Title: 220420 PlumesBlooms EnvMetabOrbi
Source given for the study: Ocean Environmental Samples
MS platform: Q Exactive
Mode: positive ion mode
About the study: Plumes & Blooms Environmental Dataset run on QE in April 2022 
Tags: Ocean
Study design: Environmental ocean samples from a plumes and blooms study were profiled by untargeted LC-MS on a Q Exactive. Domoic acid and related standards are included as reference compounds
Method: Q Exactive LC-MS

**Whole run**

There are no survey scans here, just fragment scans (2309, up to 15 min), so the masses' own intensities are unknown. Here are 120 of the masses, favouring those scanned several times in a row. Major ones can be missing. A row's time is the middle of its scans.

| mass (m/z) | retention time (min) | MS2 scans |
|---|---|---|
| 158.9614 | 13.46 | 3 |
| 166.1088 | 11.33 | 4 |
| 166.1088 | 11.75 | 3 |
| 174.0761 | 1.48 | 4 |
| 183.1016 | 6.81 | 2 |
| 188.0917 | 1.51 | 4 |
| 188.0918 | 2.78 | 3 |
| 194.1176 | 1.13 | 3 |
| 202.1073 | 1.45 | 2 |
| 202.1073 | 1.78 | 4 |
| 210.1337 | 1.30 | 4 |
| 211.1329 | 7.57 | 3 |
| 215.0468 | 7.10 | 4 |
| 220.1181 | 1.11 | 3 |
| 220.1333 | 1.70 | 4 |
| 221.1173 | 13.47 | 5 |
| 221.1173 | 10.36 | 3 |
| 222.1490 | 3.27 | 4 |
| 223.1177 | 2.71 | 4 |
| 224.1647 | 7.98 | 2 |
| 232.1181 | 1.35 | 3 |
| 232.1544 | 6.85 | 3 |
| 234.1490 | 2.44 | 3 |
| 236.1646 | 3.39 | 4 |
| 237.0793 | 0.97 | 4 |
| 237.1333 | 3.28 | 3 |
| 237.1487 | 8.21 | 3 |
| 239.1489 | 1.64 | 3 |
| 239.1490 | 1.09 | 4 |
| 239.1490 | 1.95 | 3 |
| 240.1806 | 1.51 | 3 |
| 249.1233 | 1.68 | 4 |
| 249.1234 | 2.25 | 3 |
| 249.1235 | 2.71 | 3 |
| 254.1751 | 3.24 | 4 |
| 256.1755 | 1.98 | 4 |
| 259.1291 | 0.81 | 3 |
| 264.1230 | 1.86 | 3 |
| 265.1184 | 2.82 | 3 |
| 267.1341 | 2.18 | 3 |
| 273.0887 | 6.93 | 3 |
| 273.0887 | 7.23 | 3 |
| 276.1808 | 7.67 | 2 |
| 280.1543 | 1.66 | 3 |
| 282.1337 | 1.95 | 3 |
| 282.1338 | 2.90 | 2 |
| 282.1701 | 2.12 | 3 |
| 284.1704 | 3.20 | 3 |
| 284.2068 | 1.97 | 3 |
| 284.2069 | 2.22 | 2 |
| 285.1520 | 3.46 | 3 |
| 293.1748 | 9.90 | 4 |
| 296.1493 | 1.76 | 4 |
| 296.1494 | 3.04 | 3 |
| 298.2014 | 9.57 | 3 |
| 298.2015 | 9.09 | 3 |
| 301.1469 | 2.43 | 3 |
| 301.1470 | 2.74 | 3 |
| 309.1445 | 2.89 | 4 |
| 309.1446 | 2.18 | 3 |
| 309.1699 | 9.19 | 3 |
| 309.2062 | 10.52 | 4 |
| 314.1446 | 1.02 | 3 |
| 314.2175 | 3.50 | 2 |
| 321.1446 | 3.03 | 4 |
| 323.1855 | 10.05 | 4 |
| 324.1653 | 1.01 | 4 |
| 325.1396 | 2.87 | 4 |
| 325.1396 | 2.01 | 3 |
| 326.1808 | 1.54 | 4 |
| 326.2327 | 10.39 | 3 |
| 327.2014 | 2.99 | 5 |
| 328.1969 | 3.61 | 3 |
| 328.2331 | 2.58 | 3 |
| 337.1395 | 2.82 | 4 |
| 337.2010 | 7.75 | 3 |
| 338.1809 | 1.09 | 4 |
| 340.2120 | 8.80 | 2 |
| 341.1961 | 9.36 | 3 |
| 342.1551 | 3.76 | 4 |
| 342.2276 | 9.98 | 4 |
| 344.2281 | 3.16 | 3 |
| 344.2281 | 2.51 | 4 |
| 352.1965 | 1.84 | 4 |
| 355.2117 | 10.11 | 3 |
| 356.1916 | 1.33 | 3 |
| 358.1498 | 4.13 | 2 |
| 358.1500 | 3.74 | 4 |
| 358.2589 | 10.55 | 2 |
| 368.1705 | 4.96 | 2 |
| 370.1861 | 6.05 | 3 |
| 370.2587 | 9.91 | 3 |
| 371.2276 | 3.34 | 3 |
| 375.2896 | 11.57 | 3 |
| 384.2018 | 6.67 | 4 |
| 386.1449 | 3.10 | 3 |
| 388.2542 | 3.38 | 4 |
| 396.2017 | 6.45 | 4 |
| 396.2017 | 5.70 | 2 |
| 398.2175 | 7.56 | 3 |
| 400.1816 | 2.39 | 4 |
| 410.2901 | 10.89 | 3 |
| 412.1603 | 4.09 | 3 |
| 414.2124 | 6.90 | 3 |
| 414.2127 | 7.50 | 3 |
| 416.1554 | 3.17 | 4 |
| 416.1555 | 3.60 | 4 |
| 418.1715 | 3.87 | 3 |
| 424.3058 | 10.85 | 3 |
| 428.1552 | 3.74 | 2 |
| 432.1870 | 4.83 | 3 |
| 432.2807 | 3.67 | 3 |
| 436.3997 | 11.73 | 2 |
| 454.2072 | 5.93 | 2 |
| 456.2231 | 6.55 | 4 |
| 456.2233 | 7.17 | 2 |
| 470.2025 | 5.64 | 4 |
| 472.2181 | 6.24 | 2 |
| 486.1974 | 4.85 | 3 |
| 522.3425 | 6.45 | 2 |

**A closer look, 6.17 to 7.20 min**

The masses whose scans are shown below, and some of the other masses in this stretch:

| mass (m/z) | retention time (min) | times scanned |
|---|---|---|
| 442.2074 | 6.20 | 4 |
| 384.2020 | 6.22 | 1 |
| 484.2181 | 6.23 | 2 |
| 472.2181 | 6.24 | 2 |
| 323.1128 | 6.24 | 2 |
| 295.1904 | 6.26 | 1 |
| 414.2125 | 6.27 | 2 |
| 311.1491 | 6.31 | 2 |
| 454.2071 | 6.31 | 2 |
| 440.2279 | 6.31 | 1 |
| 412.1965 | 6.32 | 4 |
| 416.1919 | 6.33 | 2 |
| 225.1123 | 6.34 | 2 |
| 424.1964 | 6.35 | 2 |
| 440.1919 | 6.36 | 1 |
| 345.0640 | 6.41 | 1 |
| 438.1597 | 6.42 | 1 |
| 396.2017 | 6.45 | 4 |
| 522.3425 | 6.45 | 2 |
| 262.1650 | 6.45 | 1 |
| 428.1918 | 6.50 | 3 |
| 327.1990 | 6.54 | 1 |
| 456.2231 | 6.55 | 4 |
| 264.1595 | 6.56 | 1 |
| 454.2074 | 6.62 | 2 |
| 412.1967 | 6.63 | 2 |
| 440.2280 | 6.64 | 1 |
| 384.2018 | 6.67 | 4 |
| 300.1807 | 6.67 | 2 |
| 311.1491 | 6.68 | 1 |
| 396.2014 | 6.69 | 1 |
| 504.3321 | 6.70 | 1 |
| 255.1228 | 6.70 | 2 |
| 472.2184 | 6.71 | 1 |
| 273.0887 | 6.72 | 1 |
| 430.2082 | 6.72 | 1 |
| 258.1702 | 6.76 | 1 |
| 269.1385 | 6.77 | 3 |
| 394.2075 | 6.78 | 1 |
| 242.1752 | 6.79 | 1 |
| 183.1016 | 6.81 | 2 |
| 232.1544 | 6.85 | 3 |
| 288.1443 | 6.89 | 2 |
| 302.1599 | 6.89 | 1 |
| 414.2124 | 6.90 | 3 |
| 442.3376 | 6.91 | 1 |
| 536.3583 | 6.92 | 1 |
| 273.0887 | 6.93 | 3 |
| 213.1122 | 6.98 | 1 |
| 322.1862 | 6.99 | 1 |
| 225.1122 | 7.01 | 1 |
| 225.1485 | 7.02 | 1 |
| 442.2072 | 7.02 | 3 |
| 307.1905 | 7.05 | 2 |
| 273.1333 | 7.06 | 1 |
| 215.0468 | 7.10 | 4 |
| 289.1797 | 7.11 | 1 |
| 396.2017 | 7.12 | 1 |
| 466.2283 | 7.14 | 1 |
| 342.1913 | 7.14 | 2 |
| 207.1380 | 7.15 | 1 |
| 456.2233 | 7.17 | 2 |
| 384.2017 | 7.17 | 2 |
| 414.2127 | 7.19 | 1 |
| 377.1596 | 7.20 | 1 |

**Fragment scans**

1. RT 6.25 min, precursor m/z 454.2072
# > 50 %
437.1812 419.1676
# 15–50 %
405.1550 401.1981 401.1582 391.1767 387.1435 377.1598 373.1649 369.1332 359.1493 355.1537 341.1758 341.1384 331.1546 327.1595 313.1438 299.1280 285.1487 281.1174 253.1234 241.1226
Likely formula C22H28O9 ([M+NH4]+, ion C22H32NO9+). (p = 0.95).
Fragment ions: 437.1812 C22H29O9+ (loss of NH3) | 405.1550 C21H25O8+ | 387.1435 C21H23O7+ | 377.1598 C20H25O7+ (loss of C2H7NO2) | 373.1649 C21H25O6+ | 369.1332 C21H21O6+ | 359.1493 C20H23O6+ | 355.1537 C21H23O5+ | 341.1758 C21H25O4+ | 341.1384 C20H21O5+ | 331.1546 C19H23O5+ | 327.1595 C20H23O4+ | 313.1438 C19H21O4+ | 285.1487 C18H21O3+ | 241.1226 C16H17O2+

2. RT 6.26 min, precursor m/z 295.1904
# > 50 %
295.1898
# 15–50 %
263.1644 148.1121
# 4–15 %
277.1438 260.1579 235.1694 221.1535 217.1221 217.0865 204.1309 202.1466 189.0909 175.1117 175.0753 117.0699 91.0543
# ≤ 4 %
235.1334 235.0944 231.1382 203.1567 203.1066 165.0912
Tentative composition C17H27O4+. This spectrum alone may not be enough to confirm it. (p = 0.72).
Fragment ions: 295.1898 precursor | 263.1644 C16H23O3+ (loss of CH4O) | 235.1694 C15H23O2+ (loss of C2H4O2) | 235.1334 C14H19O3+ (loss of C3H8O) | 231.1382 C15H19O2+ | 221.1535 C14H21O2+ (loss of C3H6O2) | 217.1221 C14H17O2+ | 175.1117 C12H15O+ | 165.0912 C10H13O2+ | 117.0699 C9H9+ | 91.0543 C7H7+

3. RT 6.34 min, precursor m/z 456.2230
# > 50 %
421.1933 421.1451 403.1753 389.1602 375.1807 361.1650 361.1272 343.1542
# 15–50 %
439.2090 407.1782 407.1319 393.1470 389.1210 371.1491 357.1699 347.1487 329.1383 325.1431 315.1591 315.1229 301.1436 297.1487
Ion formula C22H34NO9+; adduct and structure open. (p = 1.00).
Fragment ions: 403.1753 C22H27O7+ (loss of 2 H2O + NH3) | 389.1602 C21H25O7+ | 375.1807 C21H27O6+ | 371.1491 C21H23O6+ | 361.1650 C20H25O6+ | 357.1699 C21H25O5+ | 347.1487 C19H23O6+ | 343.1542 C20H23O5+ | 329.1383 C19H21O5+ | 325.1431 C20H21O4+ | 315.1591 C19H23O4+ | 297.1487 C19H21O3+

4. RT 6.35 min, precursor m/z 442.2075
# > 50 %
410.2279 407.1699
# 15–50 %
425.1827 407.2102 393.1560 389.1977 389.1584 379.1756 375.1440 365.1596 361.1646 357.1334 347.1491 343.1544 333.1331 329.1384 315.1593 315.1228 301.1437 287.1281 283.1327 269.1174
Likely formula C21H28O9 ([M+NH4]+, ion C21H32NO9+). (p = 0.96).
Fragment ions: 407.1699 C21H27O8+ (loss of H2O + NH3) | 379.1756 C20H27O7+ (loss of CH5NO2) | 375.1440 C20H23O7+ | 365.1596 C19H25O7+ (loss of C2H7NO2) | 361.1646 C20H25O6+ | 357.1334 C20H21O6+ | 347.1491 C19H23O6+ | 343.1544 C20H23O5+ | 333.1331 C18H21O6+ | 329.1384 C19H21O5+ | 315.1593 C19H23O4+ | 315.1228 C18H19O5+ | 301.1437 C18H21O4+ | 283.1327 C18H19O3+

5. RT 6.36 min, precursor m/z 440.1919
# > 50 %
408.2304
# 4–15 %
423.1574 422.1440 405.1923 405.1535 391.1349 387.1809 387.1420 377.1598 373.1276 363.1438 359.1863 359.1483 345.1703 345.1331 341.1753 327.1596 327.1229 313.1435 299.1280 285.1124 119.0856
Likely formula C21H26O9 ([M+NH4]+, ion C21H30NO9+). Some main peaks are unassigned, so the spectrum may be mixed.

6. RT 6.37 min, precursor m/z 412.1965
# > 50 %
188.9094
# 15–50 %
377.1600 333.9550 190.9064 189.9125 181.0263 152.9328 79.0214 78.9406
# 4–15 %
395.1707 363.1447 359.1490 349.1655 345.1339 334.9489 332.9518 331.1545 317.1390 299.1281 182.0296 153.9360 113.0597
Likely formula C20H26O8 ([M+NH4]+, ion C20H30NO8+). Some main peaks are unassigned, so the spectrum may be mixed.

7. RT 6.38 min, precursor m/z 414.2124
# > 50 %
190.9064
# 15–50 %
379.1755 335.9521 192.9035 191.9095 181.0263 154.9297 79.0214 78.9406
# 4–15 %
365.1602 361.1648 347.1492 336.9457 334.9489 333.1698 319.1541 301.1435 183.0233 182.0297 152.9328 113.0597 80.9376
Likely formula C20H28O8 ([M+NH4]+, ion C20H32NO8+). Some main peaks are unassigned, so the spectrum may be mixed.

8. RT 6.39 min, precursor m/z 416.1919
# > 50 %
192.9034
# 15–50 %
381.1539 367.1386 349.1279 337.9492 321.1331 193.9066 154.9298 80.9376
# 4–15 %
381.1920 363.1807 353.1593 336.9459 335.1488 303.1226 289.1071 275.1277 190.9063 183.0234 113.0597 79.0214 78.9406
Likely formula C19H26O9 ([M+NH4]+, ion C19H30NO9+). Some main peaks are unassigned, so the spectrum may be mixed.

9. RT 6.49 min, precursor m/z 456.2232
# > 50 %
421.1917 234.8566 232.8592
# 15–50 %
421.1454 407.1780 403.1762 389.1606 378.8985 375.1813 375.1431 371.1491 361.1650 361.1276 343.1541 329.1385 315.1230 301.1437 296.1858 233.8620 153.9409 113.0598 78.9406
Ion formula C22H34NO9+; adduct and structure open. Some main peaks are unassigned, so the spectrum may be mixed.

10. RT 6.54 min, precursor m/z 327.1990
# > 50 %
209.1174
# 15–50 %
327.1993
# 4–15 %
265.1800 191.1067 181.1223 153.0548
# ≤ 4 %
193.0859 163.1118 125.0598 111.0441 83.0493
Candidate ion formulas, none certain: C18H31O3S+, score 0.66. If C18H31O3S+: fragments: 265.1800 C16H25O3+, 209.1174 C12H17O3+, 191.1067 C12H15O2+, 181.1223 C11H17O2+, 153.0548 C8H9O3+. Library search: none.

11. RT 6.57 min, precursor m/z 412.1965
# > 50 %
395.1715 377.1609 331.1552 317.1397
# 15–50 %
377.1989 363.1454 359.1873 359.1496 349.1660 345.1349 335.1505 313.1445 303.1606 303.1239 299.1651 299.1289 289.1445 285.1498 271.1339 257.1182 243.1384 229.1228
Likely formula C20H26O8 ([M+NH4]+, ion C20H30NO8+).

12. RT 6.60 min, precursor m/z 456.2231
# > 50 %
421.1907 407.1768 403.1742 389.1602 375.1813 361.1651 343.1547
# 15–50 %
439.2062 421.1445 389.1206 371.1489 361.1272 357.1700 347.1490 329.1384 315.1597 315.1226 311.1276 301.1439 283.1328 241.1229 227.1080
Likely formula C22H30O9 ([M+NH4]+, ion C22H34NO9+). (p = 0.97).
Fragment ions: 403.1742 C22H27O7+ (loss of 2 H2O + NH3) | 389.1602 C21H25O7+ | 375.1813 C21H27O6+ | 371.1489 C21H23O6+ | 361.1651 C20H25O6+ | 357.1700 C21H25O5+ | 347.1490 C19H23O6+ | 343.1547 C20H23O5+ | 329.1384 C19H21O5+ | 315.1597 C19H23O4+ | 311.1276 C19H19O4+ | 241.1229 C16H17O2+

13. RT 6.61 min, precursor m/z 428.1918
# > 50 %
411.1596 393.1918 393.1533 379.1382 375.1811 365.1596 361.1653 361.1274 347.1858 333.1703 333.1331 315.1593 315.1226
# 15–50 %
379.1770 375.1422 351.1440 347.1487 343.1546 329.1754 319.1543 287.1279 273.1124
Likely formula C20H26O9 ([M+NH4]+, ion C20H30NO9+). (p = 0.97).
Fragment ions: 379.1382 C19H23O8+ | 365.1596 C19H25O7+ (loss of CH5NO2) | 361.1274 C19H21O7+ | 351.1440 C18H23O7+ (loss of C2H7NO2) | 347.1487 C19H23O6+ | 333.1703 C19H25O5+ (loss of CH5NO4) | 333.1331 C18H21O6+ | 319.1543 C18H23O5+ | 315.1593 C19H23O4+ | 315.1226 C18H19O5+ | 287.1279 C17H19O4+

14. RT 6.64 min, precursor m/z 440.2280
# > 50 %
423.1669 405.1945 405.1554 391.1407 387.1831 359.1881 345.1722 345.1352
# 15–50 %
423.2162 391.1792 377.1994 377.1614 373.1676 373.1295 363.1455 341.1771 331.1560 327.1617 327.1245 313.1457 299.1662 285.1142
Ion formula C22H34NO8+; adduct and structure open. A better scan would help confirm this.

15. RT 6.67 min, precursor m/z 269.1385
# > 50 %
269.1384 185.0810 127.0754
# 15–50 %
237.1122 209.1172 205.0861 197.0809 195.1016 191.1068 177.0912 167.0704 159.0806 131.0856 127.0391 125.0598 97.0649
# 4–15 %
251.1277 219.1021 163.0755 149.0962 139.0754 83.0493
Ion formula C14H21O5+; adduct and structure open. A better scan would help confirm this. (p = 0.97).
Fragment ions: 269.1384 precursor | 251.1277 C14H19O4+ (loss of H2O) | 237.1122 C13H17O4+ (loss of CH4O) | 219.1021 C13H15O3+ | 209.1172 C12H17O3+ (loss of C2H4O2) | 205.0861 C12H13O3+ | 197.0809 C10H13O4+ (loss of C4H8O) | 195.1016 C11H15O3+ (loss of C3H6O2) | 191.1068 C12H15O2+ (loss of C2H6O3) | 185.0810 C9H13O4+ (loss of C5H8O) | 177.0912 C11H13O2+ (loss of C3H8O3) | 167.0704 C9H11O3+ | 163.0755 C10H11O2+ | 159.0806 C11H11O+ | 149.0962 C10H13O+ | 139.0754 C8H11O2+ | 131.0856 C10H11+ | 127.0754 C7H11O2+ | 127.0391 C6H7O3+ | 125.0598 C7H9O2+ | 97.0649 C6H9O+ | 83.0493 C5H7O+

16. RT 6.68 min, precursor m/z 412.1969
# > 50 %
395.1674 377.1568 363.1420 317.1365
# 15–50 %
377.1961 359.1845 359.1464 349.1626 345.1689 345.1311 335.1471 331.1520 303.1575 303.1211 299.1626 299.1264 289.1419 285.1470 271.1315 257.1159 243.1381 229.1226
Tentative composition C20H30NO8+. Another ion of the same compound would help confirm this.

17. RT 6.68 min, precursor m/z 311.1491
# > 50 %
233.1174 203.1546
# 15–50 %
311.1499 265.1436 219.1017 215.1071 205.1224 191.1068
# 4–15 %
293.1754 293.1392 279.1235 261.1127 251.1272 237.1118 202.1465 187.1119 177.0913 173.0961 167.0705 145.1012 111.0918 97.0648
Likely formula C16H22O6 ([M+H]+, ion C16H23O6+). (p = 0.90).
Fragment ions: 311.1499 precursor | 293.1392 C16H21O5+ (loss of H2O) | 279.1235 C15H19O5+ (loss of CH4O) | 265.1436 C15H21O4+ (loss of CH2O2) | 261.1127 C15H17O4+ | 251.1272 C14H19O4+ (loss of C2H4O2) | 237.1118 C13H17O4+ (loss of C3H6O2) | 233.1174 C14H17O3+ (loss of C2H6O3) | 219.1017 C13H15O3+ (loss of C3H8O3) | 215.1071 C14H15O2+ | 205.1224 C13H17O2+ | 191.1068 C12H15O2+ | 187.1119 C13H15O+ | 177.0913 C11H13O2+ | 173.0961 C12H13O+ | 167.0705 C9H11O3+ | 145.1012 C11H13+ | 97.0648 C6H9O+

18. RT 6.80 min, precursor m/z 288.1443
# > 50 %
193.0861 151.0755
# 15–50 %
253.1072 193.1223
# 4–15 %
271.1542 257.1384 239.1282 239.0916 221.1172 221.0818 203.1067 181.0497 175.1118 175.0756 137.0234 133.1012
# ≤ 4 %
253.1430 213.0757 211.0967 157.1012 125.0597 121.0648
Tentative composition C13H22NO6+. (p = 0.81).
Fragment ions: 253.1072 C13H17O5+ (loss of H2O + NH3) | 239.0916 C12H15O5+ | 221.0818 C12H13O4+ | 193.1223 C12H17O2+ (loss of CH5NO4) | 193.0861 C11H13O3+ | 175.1118 C12H15O+ | 175.0756 C11H11O2+ | 151.0755 C9H11O2+ | 137.0234 C7H5O3+ | 133.1012 C10H13+

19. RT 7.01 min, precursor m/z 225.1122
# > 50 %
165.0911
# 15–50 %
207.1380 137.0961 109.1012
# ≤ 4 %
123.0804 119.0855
Likely formula C12H16O4 ([M+H]+, ion C12H17O4+). (p = 0.97).
Ranked candidates for C12H16O4 [M+H]+: COC(=O)C12CCC(C)(C(=O)C1=O)C2(C)C, p=0.13 | CC(=O)OC1CC2C(=O)C(=O)C1(C)C2(C)C, p=0.13 | methyl 5-methyl-2,6-dioxobicyclo[3.3.1]nonane-1-carboxylate, COC(=O)C12CCC(=O)C(C)(CCC1=O)C2, p=0.12 | C=C(C)C1(C(=O)OC)CCC(=O)C(C)C1=O, p=0.09 | not listed, p=0.53
Fragment ions: 165.0911 C10H13O2+ (loss of C2H4O2) | 137.0961 C9H13O+ (loss of C3H4O3) | 109.1012 C8H13+

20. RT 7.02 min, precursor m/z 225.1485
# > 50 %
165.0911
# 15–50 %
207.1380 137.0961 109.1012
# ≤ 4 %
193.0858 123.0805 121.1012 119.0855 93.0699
Tentative composition C13H21O3+. This spectrum alone may not be enough to confirm it. (p = 0.79).
Fragment ions: 207.1380 C13H19O2+ (loss of H2O) | 165.0911 C10H13O2+ (loss of C3H8O) | 137.0961 C9H13O+ (loss of C4H8O2) | 109.1012 C8H13+

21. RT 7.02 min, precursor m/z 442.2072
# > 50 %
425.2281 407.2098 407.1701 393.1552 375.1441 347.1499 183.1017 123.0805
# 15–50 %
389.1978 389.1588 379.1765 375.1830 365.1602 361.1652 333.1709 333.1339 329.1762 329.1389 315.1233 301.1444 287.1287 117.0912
Ion formula C21H32NO9+; adduct and structure open. (p = 0.97).
Fragment ions: 407.1701 C21H27O8+ (loss of H2O + NH3) | 393.1552 C20H25O8+ | 389.1588 C21H25O7+ (loss of 2 H2O + NH3) | 375.1441 C20H23O7+ | 365.1602 C19H25O7+ (loss of C2H7NO2) | 361.1652 C20H25O6+ | 347.1499 C19H23O6+ | 333.1339 C18H21O6+ | 329.1389 C19H21O5+ | 315.1233 C18H19O5+ | 301.1444 C18H21O4+ | 183.1017 C10H15O3+ | 123.0805 C8H11O+ | 117.0912 C6H13O2+

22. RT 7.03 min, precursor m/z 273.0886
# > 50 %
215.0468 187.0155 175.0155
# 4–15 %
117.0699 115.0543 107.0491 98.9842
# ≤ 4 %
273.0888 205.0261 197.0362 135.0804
Tentative composition C12H18O5P+. (p = 0.78).
Fragment ions: 273.0888 precursor | 215.0468 C9H12O4P+ (loss of C3H6O) | 187.0155 C7H8O4P+ (loss of C5H10O) | 175.0155 C6H8O4P+ (loss of C6H10O) | 117.0699 C9H9+ | 115.0543 C9H7+ | 107.0491 C7H7O+ | 98.9842 H4O4P+

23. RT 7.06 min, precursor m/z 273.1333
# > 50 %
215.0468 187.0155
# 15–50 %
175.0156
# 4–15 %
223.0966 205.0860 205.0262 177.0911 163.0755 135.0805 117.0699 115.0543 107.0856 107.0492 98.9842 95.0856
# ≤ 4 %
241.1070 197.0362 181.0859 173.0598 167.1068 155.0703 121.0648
Tentative composition C13H21O6+. Some main peaks are unassigned, so the spectrum may be mixed.

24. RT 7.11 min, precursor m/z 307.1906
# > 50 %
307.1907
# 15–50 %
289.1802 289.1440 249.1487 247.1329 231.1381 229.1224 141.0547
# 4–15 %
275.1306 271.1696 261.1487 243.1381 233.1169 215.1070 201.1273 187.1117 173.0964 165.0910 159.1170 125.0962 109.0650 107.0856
Ion formula C18H27O4+; adduct and structure open. (p = 1.00).
Fragment ions: 307.1907 precursor | 289.1802 C18H25O3+ (loss of H2O) | 271.1696 C18H23O2+ (loss of 2 H2O) | 261.1487 C16H21O3+ (loss of C2H6O) | 249.1487 C15H21O3+ (loss of C3H6O) | 247.1329 C15H19O3+ (loss of C3H8O) | 243.1381 C16H19O2+ | 233.1169 C14H17O3+ (loss of C4H10O) | 231.1381 C15H19O2+ (loss of C3H8O2) | 229.1224 C15H17O2+ | 201.1273 C14H17O+ | 187.1117 C13H15O+ | 173.0964 C12H13O+ | 165.0910 C10H13O2+ | 159.1170 C12H15+ | 141.0547 C7H9O3+ | 125.0962 C8H13O+ | 109.0650 C7H9O+ | 107.0856 C8H11+

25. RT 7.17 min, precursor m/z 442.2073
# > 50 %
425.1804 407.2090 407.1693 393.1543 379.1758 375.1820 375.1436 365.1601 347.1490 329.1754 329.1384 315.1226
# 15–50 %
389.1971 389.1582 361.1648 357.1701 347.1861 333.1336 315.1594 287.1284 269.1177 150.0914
Ion formula C21H32NO9+; adduct and structure open. (p = 1.00).
Fragment ions: 425.1804 C21H29O9+ (loss of NH3) | 407.1693 C21H27O8+ (loss of H2O + NH3) | 393.1543 C20H25O8+ | 379.1758 C20H27O7+ (loss of CH5NO2) | 375.1436 C20H23O7+ | 365.1601 C19H25O7+ (loss of C2H7NO2) | 361.1648 C20H25O6+ | 347.1861 C20H27O5+ (loss of CH5NO4) | 347.1490 C19H23O6+ | 333.1336 C18H21O6+ | 329.1754 C20H25O4+ | 329.1384 C19H21O5+ | 315.1594 C19H23O4+ | 315.1226 C18H19O5+ | 150.0914 C9H12NO+

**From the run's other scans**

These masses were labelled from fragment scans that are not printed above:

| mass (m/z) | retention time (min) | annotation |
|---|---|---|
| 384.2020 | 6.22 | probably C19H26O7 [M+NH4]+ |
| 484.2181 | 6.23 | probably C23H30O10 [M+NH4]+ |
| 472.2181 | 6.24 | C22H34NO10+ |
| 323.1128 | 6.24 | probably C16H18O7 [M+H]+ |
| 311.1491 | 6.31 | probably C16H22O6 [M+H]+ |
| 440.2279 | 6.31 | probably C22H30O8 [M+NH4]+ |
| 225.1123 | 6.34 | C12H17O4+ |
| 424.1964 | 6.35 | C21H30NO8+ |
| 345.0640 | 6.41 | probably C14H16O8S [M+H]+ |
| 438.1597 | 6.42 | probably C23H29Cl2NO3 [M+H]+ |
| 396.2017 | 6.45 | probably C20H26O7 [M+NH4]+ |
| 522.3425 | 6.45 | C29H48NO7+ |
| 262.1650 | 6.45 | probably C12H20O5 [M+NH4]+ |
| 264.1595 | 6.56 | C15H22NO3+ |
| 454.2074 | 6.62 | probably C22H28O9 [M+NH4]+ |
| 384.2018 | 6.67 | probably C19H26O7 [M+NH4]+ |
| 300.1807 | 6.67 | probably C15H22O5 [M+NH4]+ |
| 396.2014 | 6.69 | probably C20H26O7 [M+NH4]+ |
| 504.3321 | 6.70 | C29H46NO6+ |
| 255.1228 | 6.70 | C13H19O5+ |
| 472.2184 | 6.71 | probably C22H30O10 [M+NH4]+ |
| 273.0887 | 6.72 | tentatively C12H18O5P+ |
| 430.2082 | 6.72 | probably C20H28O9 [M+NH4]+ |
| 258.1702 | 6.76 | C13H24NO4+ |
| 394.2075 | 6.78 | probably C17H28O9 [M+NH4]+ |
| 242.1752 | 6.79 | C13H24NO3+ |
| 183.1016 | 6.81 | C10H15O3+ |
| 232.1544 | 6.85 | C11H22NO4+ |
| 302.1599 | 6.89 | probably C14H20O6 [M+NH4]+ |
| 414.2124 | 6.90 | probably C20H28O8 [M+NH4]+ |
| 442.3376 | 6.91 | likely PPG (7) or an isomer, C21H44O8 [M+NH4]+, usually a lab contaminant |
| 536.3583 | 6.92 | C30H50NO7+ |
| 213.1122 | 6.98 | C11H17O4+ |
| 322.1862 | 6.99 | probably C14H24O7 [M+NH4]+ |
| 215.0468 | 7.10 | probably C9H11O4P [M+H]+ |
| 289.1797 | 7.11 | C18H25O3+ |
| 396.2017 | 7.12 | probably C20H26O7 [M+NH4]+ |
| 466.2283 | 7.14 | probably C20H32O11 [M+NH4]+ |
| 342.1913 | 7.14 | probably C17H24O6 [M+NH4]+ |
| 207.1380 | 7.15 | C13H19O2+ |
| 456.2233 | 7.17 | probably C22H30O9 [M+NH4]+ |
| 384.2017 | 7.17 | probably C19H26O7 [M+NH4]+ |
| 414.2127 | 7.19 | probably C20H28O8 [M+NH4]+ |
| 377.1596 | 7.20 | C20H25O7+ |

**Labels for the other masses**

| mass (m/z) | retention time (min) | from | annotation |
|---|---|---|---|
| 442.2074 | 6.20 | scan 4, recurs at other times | probably C21H28O9 [M+NH4]+ (perhaps background, or a peak's tail) |
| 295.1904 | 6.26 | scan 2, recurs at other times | tentatively C17H27O4+ (perhaps background, or a peak's tail) |
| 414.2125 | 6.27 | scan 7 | probably C20H28O8 [M+NH4]+ (the spectrum may be mixed) |
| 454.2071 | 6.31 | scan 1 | probably C22H28O9 [M+NH4]+ |
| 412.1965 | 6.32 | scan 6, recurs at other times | probably C20H26O8 [M+NH4]+ (the spectrum may be mixed) (perhaps background, or a peak's tail) |
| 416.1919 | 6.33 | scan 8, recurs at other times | probably C19H26O9 [M+NH4]+ (the spectrum may be mixed) (perhaps background, or a peak's tail) |
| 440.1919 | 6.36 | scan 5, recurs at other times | probably C21H26O9 [M+NH4]+ (the spectrum may be mixed) (perhaps background, or a peak's tail) |
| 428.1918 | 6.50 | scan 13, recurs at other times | probably C20H26O9 [M+NH4]+ (perhaps background, or a peak's tail) |
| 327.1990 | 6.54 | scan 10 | unlabelled |
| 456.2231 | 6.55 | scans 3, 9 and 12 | probably C22H30O9 [M+NH4]+ |
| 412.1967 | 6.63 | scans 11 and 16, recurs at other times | probably C20H26O8 [M+NH4]+ (perhaps background, or a peak's tail) |
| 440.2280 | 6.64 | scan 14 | probably C22H34NO8+ |
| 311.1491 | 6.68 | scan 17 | probably C16H22O6 [M+H]+ |
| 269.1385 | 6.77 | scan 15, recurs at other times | probably C14H21O5+ (perhaps background, or a peak's tail) |
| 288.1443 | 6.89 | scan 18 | tentatively C13H22NO6+ |
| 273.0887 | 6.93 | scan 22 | tentatively C12H18O5P+ |
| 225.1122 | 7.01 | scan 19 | probably C12H16O4 [M+H]+ |
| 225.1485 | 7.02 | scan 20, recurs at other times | tentatively C13H21O3+ (perhaps background, or a peak's tail) |
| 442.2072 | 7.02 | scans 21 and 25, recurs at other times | C21H32NO9+ (perhaps background, or a peak's tail) |
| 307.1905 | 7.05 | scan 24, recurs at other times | C18H27O4+ (perhaps background, or a peak's tail) |
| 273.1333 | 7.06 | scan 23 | tentatively C13H21O6+ (the spectrum may be mixed) |